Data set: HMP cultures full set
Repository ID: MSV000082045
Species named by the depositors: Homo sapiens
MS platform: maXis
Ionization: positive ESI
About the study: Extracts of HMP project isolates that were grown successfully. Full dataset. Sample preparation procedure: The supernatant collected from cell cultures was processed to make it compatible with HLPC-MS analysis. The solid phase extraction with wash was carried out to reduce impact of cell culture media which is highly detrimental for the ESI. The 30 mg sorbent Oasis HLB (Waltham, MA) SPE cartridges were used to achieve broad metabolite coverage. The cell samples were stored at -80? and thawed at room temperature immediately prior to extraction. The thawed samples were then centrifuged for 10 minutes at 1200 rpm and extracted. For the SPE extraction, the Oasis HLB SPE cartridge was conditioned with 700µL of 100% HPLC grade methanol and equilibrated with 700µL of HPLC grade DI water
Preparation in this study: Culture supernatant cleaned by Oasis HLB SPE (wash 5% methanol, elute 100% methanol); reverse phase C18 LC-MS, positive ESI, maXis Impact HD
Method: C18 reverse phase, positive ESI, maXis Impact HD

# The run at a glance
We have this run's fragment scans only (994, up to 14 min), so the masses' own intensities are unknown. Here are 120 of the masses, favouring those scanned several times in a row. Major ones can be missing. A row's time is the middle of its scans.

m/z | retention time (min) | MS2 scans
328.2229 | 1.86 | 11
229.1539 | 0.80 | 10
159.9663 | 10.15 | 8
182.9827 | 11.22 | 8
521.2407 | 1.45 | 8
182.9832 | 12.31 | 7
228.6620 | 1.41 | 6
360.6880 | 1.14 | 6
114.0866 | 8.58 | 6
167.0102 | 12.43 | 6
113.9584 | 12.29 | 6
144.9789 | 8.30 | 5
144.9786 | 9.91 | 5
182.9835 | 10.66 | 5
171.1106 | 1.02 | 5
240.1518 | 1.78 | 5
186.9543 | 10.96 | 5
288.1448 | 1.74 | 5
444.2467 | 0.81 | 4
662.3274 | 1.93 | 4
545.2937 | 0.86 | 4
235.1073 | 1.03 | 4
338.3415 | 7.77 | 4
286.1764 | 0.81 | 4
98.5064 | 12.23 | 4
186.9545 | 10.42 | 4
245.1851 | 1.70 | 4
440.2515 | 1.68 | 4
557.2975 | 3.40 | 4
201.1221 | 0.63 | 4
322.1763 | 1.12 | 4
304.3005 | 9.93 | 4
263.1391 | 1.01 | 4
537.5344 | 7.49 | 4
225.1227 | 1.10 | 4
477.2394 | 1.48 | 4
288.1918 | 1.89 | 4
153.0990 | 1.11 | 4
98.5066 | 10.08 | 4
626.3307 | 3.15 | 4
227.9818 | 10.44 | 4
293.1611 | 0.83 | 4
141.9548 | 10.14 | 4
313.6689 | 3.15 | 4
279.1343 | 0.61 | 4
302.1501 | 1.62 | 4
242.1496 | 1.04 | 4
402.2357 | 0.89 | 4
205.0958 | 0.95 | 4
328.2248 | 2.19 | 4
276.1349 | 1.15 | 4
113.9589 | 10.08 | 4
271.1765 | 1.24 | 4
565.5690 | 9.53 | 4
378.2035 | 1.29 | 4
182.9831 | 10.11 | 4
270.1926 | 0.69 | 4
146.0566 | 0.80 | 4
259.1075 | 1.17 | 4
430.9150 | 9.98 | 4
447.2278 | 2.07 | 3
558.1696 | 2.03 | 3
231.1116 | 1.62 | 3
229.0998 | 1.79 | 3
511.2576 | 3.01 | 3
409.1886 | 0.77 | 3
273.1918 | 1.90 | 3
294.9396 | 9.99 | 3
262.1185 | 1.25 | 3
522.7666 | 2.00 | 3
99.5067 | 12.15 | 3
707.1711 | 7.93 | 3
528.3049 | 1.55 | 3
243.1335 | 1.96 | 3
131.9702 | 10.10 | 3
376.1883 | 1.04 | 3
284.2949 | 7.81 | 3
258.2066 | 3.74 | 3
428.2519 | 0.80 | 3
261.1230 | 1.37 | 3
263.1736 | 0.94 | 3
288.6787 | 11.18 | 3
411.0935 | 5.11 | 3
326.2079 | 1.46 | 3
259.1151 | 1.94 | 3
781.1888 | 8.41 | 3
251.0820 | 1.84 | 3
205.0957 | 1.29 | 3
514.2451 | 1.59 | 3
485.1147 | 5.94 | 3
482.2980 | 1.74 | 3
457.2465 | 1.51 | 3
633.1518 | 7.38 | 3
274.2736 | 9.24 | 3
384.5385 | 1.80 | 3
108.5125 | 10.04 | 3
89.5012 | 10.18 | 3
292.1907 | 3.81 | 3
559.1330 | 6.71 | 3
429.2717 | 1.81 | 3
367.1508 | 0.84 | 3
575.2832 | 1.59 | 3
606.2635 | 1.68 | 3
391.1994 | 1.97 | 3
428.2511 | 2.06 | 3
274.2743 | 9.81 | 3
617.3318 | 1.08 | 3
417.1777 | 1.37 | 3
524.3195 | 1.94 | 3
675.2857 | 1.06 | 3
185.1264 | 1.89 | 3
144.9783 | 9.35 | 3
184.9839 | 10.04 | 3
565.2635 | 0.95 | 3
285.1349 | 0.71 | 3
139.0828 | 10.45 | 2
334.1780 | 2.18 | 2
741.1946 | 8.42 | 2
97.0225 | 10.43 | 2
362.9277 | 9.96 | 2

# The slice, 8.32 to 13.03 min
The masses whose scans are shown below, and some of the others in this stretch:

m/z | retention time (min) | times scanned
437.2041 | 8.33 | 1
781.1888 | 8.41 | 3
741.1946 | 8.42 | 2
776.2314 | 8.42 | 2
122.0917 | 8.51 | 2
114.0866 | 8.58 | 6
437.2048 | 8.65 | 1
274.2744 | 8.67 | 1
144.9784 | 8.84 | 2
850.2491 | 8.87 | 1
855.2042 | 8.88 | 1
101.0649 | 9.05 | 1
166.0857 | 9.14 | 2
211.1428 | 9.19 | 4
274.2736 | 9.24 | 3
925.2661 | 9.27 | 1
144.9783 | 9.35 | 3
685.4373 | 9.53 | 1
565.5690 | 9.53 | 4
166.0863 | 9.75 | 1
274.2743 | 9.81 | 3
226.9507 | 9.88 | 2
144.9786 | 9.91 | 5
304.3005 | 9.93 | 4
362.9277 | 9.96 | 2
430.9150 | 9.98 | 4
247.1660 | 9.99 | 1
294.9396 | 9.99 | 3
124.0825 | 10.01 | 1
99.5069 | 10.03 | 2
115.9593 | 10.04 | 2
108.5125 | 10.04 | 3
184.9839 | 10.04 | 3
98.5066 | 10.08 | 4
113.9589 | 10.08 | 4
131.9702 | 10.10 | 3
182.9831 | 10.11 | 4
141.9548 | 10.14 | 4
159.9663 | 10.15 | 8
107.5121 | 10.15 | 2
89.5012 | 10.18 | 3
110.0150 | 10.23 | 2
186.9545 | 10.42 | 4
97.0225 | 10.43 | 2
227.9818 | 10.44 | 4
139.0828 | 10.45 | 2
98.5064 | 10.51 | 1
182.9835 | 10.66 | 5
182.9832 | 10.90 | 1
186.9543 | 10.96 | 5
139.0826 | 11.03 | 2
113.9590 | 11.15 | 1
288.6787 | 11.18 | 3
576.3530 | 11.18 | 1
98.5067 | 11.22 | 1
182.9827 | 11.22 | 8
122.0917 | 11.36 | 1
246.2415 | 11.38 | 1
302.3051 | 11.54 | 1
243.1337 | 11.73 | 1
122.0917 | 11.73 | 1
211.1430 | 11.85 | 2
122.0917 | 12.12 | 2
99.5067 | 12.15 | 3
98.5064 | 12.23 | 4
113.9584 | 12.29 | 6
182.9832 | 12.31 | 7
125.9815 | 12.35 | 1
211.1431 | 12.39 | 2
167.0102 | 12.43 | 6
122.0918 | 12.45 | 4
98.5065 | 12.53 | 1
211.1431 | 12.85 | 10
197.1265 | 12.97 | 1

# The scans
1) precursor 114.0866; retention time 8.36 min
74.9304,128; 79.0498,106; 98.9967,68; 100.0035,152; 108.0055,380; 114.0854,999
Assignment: Precursor loses H2O + NH3 to 79.0498. Formula: undetermined. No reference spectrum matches.

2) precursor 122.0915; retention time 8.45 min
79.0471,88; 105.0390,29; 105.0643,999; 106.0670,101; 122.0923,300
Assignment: Precursor loses NH3 to 105.0643. By mass alone: 105.0643 C3H9N2O2+. Tentative formulas, best first: C3H12N3O2+, score 0.67. The first would be C3H11N3O2 as [M+H]+. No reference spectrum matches.

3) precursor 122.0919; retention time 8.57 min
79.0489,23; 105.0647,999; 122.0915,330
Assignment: Formula only (level 4): C3H11N3O2, [M+H]+.
Peak formulas, by exact mass: 105.0647 C3H9N2O2+ loss of NH3 | 122.0915 C3H12N3O2+ (precursor)

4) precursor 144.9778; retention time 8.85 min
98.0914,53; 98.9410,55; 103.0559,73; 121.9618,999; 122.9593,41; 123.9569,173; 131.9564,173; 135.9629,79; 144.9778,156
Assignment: Reads as inorganic or metal-containing ion. A better scan would help confirm this.

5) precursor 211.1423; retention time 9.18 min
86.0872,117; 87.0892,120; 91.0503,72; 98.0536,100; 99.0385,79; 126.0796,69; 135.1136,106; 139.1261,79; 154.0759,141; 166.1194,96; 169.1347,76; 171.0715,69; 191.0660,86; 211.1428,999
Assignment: Tentative composition C11H19N2O2+. A better scan would help confirm this.

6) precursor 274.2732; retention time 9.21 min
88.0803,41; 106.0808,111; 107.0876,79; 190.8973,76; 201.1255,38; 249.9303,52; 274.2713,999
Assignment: Ion formula C16H36NO2+; adduct and structure open. A better scan would help confirm this.

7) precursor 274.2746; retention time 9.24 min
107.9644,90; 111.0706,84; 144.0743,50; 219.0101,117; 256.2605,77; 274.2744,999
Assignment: Tentative composition C16H36NO2+.

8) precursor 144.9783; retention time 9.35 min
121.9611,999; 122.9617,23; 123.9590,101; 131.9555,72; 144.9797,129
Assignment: Reads as inorganic or metal-containing ion. A better scan would help confirm this.

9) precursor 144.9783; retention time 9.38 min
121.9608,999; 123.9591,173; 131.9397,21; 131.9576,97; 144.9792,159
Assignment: Reads as inorganic or metal-containing ion. A better scan would help confirm this.

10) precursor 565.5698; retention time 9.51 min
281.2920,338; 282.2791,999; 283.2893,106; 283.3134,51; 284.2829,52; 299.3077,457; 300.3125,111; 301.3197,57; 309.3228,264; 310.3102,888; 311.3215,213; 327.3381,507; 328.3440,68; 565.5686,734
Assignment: Tentatively N-[2-(hexadecanoylamino)ethyl]octadecanamide, CCCCCCCCCCCCCCCCCC(=O)NCCNC(=O)CCCCCCCCCCCCCCC or a related isomer (C36H72N2O2, [M+H]+). A better scan would help confirm this.
Peak formulas, by exact mass: 282.2791 C18H36NO+ | 301.3197 C18H41N2O+ | 310.3102 C20H40NO+ | 327.3381 C20H43N2O+ | 565.5686 C36H73N2O2+ (precursor)

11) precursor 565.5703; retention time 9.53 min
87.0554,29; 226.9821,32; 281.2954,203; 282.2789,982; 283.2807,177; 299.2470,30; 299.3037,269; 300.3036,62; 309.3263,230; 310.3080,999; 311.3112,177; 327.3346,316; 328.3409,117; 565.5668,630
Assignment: Likely N-[2-(hexadecanoylamino)ethyl]octadecanamide, CCCCCCCCCCCCCCCCCC(=O)NCCNC(=O)CCCCCCCCCCCCCCC or a close isomer (C36H72N2O2, [M+H]+). Likely class: Fatty Acyls.
Peak formulas, by exact mass: 281.2954 C18H37N2+ | 282.2789 C18H36NO+ | 299.3037 C18H39N2O+ | 309.3263 C20H41N2+ | 310.3080 C20H40NO+ | 327.3346 C20H43N2O+ | 565.5668 C36H73N2O2+ (precursor)

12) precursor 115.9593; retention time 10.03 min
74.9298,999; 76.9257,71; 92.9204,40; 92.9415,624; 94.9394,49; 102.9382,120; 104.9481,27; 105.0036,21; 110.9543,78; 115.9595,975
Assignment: Reads as inorganic or metal-containing ion.

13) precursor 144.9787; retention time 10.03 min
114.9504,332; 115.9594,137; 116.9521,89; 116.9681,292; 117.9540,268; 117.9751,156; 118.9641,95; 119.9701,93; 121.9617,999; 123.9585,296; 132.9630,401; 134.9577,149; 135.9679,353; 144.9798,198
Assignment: Reads as inorganic or metal-containing ion.

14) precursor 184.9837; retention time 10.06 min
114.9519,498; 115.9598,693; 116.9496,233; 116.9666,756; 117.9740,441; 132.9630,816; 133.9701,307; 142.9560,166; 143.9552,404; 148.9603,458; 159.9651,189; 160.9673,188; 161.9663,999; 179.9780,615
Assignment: Reads as inorganic or metal-containing ion.

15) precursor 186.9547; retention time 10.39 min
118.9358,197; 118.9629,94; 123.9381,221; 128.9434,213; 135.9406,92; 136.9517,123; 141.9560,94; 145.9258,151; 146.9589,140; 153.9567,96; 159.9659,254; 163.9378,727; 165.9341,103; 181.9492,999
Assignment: Reads as inorganic or metal-containing ion. A better scan would help confirm this.

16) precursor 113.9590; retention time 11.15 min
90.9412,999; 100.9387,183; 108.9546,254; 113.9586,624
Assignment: Reads as inorganic or metal-containing ion. A better scan would help confirm this.

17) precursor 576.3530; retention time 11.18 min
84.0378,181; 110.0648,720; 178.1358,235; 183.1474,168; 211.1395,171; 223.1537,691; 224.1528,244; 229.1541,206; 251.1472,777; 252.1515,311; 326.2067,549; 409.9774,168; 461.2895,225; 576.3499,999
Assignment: Tentative composition C28H46N7O6+. A better scan would help confirm this.
Possible structures for C28H45N7O6 [M+H]+ (probability): CC(C)CC(NC(=O)C1CCCN1C(=O)C(CC(C)C)NC(=O)C(N)Cc1cnc[nH]1)C(=O)N1CCCC1C(=O)O (0.10) | CC(C)CC(N)C(=O)NC(Cc1cnc[nH]1)C(=O)N1CCCC1C(=O)NC(CC(C)C)C(=O)N1CCCC1C(=O)O (in silico) (0.07) | CCC(C)C(NC(=O)C1CCCN1C(=O)C(NC(=O)C(N)Cc1cnc[nH]1)C(C)CC)C(=O)N1CCCC1C(=O)O (in silico) (0.03) | not listed (0.80)
Peak formulas, by exact mass: 178.1358 C12H18O+• | 211.1395 C6H19N4O4+ | 224.1528 C12H20N2O2+• | 229.1541 C11H21N2O3+ | 576.3499 C28H46N7O6+ (precursor)

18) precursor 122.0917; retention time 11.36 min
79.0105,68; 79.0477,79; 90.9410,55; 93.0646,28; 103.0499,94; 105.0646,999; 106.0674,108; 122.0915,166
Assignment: Precursor loses NH3 to 105.0646. By mass alone: 105.0646 C3H9N2O2+. Tentative formulas, best first: C3H12N3O2+, score 0.81. The first would be C3H11N3O2 as [M+H]+. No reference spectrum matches.

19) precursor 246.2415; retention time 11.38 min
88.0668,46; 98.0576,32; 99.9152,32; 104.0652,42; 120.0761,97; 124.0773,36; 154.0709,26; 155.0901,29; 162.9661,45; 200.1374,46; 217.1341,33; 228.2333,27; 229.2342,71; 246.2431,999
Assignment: Tentative composition C14H32NO2+. A better scan would help confirm this.

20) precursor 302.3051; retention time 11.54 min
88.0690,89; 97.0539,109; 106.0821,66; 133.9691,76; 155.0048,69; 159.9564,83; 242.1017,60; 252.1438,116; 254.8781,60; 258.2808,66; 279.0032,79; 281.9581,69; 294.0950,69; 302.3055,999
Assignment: Ion formula C18H40NO2+; adduct and structure open.

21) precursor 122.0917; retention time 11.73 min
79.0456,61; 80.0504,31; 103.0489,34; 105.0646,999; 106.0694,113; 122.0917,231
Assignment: Ion C3H12N3O2+, likely [M+H]+ of C3H11N3O2; structure open. A better scan would help confirm this.
Peak formulas, by exact mass: 105.0646 C3H9N2O2+ loss of NH3 | 122.0917 C3H12N3O2+ (precursor)

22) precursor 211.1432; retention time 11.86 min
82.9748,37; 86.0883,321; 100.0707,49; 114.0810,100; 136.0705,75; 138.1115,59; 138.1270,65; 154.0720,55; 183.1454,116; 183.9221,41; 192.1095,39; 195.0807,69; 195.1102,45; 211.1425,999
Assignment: Ion formula C11H19N2O2+; adduct and structure open. A better scan would help confirm this.

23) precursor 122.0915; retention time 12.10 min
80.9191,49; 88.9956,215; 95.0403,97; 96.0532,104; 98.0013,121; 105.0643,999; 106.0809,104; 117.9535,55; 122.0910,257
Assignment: Tentative composition C3H12N3O2+. A better scan would help confirm this.
Peak formulas, by exact mass: 105.0643 C3H9N2O2+ loss of NH3 | 122.0910 C3H12N3O2+ (precursor)

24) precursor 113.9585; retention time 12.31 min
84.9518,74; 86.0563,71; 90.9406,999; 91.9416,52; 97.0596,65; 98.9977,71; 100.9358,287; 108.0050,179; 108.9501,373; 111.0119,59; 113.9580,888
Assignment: Reads as inorganic or metal-containing ion. A better scan would help confirm this.

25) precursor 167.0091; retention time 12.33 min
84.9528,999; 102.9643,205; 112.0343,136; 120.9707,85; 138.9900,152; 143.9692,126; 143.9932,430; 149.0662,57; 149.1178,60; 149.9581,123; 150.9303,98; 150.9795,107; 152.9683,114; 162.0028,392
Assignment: Reads as inorganic or metal-containing ion.

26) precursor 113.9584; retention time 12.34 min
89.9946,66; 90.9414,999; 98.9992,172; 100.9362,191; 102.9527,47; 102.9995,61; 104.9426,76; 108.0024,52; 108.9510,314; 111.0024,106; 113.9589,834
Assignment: Reads as inorganic or metal-containing ion. A better scan would help confirm this.

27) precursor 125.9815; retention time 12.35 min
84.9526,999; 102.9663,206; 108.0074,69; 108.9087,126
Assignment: Reads as inorganic or metal-containing ion. A better scan would help confirm this.

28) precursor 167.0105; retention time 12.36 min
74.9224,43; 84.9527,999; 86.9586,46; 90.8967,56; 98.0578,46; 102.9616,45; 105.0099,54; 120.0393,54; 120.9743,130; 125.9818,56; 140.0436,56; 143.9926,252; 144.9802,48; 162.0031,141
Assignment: Reads as inorganic or metal-containing ion.

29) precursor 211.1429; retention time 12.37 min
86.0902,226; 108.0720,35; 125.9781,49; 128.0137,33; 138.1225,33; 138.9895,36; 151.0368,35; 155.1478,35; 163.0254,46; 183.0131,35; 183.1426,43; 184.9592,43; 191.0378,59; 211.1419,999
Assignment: Tentative composition C11H19N2O2+. A better scan would help confirm this.

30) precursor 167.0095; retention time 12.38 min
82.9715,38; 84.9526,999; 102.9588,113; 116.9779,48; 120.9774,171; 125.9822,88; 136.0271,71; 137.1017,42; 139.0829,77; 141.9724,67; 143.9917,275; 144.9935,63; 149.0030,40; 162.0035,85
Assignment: Reads as inorganic or metal-containing ion.

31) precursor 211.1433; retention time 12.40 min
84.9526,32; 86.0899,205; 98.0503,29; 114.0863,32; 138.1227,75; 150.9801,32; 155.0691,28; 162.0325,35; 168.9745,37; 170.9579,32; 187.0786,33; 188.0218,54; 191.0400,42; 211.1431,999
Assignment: Ion formula C11H19N2O2+; adduct and structure open. A better scan would help confirm this.

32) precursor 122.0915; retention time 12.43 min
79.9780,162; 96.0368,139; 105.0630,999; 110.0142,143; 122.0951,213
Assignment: Tentative composition C3H12N3O2+. A better scan would help confirm this.

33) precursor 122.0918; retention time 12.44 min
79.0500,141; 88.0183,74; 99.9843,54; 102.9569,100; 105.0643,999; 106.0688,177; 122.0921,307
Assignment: Tentative composition C3H12N3O2+. A better scan would help confirm this.
Peak formulas, by exact mass: 105.0643 C3H9N2O2+ loss of NH3 | 122.0921 C3H12N3O2+ (precursor)

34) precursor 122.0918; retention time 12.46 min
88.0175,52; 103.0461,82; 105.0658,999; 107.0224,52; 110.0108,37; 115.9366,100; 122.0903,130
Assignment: Tentative composition C3H12N3O2+. A better scan would help confirm this.
Peak formulas, by exact mass: 105.0658 C3H9N2O2+ loss of NH3

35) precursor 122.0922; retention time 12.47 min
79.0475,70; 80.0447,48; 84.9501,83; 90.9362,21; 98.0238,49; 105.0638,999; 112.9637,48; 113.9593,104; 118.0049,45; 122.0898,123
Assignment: Tentative composition C3H12N3O2+. A better scan would help confirm this.

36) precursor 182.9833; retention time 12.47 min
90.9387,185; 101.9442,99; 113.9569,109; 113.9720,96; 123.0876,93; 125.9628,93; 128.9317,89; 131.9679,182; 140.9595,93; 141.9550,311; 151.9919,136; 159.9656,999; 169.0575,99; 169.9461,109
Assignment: Reads as inorganic or metal-containing ion. A better scan would help confirm this.

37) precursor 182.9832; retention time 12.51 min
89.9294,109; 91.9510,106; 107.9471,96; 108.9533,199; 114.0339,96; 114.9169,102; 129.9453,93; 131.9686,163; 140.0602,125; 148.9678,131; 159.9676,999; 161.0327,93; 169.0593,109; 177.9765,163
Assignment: Reads as inorganic or metal-containing ion. A better scan would help confirm this.

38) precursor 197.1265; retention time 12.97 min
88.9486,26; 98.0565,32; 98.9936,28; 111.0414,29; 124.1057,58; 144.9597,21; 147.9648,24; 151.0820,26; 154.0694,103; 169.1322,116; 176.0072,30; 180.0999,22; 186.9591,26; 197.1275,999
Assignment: Precursor loses NH3 to 180.0999, CO to 169.1322. Formula: undetermined. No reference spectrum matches.

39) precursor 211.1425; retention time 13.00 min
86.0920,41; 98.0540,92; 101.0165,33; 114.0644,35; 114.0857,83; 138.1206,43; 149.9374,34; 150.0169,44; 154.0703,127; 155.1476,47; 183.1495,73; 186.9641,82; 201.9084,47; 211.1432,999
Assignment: Tentative composition C11H19N2O2+. A better scan would help confirm this.

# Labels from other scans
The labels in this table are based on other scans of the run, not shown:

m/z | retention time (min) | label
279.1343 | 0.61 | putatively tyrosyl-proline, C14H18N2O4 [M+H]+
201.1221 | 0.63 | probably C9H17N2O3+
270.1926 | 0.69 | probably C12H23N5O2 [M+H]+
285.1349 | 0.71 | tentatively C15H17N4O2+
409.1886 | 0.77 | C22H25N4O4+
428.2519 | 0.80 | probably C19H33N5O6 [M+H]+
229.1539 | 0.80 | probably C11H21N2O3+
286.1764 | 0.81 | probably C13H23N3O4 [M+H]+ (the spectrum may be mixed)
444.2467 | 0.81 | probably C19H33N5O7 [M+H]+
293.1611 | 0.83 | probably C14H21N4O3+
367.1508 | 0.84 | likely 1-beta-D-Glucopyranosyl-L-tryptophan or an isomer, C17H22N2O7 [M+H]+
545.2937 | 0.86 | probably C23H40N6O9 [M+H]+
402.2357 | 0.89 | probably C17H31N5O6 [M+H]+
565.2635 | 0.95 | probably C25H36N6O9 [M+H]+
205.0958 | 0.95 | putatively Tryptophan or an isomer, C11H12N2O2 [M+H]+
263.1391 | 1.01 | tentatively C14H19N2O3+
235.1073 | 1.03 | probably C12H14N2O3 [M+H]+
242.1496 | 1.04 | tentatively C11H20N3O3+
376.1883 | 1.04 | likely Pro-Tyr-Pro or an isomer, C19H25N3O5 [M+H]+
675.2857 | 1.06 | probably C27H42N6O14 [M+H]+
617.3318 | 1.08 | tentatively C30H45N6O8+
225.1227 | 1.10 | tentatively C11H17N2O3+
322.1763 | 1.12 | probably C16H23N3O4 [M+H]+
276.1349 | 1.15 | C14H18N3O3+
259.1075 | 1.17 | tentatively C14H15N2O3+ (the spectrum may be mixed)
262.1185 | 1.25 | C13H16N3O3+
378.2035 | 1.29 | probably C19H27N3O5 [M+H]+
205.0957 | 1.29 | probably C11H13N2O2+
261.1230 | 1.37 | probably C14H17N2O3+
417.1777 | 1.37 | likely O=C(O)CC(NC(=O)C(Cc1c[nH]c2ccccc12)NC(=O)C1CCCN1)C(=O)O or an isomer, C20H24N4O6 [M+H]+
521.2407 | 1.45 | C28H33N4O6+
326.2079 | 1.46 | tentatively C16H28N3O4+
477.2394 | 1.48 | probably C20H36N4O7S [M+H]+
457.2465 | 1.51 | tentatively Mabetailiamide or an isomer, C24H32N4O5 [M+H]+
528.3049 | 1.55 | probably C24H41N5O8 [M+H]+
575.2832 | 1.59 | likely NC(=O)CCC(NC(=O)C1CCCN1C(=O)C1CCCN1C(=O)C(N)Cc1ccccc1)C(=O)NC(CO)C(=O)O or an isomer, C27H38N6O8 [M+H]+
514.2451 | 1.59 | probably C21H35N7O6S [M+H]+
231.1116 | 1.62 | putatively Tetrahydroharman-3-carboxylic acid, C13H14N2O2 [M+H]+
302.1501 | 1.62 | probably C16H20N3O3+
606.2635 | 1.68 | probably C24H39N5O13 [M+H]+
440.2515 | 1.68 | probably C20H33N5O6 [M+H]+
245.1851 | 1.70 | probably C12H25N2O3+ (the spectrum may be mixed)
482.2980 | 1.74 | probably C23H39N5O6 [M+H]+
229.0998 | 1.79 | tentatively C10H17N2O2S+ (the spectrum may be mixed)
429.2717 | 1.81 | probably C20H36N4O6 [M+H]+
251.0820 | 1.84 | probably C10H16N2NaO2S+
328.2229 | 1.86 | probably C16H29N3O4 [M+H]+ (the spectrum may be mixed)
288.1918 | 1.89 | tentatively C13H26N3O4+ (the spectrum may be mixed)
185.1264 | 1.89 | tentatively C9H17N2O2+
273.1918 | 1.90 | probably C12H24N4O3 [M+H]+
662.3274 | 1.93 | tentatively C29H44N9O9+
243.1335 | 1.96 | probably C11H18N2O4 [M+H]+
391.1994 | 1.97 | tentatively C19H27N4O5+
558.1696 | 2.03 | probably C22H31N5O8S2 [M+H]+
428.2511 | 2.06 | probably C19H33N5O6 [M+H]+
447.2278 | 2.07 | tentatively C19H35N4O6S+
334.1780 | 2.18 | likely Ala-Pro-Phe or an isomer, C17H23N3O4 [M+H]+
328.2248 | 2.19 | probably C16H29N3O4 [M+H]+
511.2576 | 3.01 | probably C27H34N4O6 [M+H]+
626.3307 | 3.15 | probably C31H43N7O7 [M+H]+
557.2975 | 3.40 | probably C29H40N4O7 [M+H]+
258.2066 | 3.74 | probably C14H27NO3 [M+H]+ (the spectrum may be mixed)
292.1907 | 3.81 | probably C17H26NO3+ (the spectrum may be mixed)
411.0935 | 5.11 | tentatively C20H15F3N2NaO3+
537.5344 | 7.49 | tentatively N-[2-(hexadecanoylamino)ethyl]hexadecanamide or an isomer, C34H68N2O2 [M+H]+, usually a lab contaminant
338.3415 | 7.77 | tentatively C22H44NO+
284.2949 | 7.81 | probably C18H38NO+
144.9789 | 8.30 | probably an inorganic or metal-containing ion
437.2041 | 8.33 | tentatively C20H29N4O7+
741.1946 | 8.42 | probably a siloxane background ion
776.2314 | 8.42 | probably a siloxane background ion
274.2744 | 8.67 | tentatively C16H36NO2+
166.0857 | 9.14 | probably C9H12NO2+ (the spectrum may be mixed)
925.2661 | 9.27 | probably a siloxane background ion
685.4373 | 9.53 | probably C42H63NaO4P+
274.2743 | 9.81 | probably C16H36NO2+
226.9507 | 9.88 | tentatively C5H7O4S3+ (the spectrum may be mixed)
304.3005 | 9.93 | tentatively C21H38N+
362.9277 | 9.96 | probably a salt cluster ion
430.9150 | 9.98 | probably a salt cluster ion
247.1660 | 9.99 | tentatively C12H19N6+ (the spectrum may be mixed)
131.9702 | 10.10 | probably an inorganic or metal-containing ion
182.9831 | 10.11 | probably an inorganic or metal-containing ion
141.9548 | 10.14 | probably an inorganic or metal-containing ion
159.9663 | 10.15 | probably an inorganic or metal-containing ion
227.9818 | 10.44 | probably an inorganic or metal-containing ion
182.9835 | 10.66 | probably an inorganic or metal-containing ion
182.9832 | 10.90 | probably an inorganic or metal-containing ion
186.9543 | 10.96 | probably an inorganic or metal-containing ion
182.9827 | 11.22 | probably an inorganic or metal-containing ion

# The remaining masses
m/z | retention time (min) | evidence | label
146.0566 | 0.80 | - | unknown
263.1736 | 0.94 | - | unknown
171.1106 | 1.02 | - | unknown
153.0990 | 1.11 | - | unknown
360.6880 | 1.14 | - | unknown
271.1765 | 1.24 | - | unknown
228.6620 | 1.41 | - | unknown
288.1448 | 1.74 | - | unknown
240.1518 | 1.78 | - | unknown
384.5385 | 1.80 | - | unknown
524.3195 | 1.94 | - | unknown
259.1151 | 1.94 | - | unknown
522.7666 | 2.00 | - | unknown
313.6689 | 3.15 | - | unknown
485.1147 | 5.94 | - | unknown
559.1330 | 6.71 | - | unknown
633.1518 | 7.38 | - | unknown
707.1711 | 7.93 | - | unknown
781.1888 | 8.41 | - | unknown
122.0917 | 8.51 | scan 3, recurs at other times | probably C3H11N3O2 [M+H]+ (perhaps background, or a peak's tail)
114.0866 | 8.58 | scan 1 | unknown
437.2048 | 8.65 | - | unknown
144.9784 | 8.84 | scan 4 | probably an inorganic or metal-containing ion
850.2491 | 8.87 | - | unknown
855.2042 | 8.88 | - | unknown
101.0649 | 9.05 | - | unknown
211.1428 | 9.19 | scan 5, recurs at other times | tentatively C11H19N2O2+ (perhaps background, or a peak's tail)
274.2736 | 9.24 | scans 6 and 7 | probably C16H36NO2+
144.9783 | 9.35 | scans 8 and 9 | probably an inorganic or metal-containing ion
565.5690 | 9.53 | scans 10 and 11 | likely N-[2-(hexadecanoylamino)ethyl]octadecanamide or an isomer, C36H72N2O2 [M+H]+, usually a lab contaminant
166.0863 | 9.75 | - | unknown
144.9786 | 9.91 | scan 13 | probably an inorganic or metal-containing ion
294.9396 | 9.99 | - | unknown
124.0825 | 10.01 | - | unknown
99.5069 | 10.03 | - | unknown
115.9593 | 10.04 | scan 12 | probably an inorganic or metal-containing ion
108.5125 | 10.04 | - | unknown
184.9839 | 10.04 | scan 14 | probably an inorganic or metal-containing ion
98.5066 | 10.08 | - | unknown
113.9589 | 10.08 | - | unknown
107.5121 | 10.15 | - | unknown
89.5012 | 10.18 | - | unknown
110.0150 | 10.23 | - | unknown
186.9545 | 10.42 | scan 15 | probably an inorganic or metal-containing ion
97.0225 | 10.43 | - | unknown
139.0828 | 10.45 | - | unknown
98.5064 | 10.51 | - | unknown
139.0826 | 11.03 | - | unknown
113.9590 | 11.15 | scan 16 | probably an inorganic or metal-containing ion
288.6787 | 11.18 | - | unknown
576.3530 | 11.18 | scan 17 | tentatively C28H46N7O6+
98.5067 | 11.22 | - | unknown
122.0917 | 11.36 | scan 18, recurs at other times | unknown (perhaps background, or a peak's tail)
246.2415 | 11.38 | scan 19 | tentatively C14H32NO2+
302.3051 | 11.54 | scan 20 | probably C18H40NO2+
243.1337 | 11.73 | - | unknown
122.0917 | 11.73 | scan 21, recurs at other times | probably C3H11N3O2 [M+H]+ (perhaps background, or a peak's tail)
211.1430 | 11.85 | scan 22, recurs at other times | probably C11H19N2O2+ (perhaps background, or a peak's tail)
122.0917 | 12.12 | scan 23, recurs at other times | tentatively C3H12N3O2+ (perhaps background, or a peak's tail)
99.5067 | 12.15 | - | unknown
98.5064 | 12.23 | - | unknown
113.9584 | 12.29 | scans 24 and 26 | probably an inorganic or metal-containing ion
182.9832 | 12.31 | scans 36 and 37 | probably an inorganic or metal-containing ion
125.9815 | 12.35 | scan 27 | probably an inorganic or metal-containing ion
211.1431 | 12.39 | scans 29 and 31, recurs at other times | tentatively C11H19N2O2+ (perhaps background, or a peak's tail)
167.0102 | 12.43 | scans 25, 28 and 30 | probably an inorganic or metal-containing ion
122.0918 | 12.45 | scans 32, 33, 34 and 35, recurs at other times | tentatively C3H12N3O2+ (perhaps background, or a peak's tail)
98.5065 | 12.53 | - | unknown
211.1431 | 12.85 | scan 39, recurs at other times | tentatively C11H19N2O2+ (perhaps background, or a peak's tail)
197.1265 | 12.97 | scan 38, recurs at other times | unknown (perhaps background, or a peak's tail)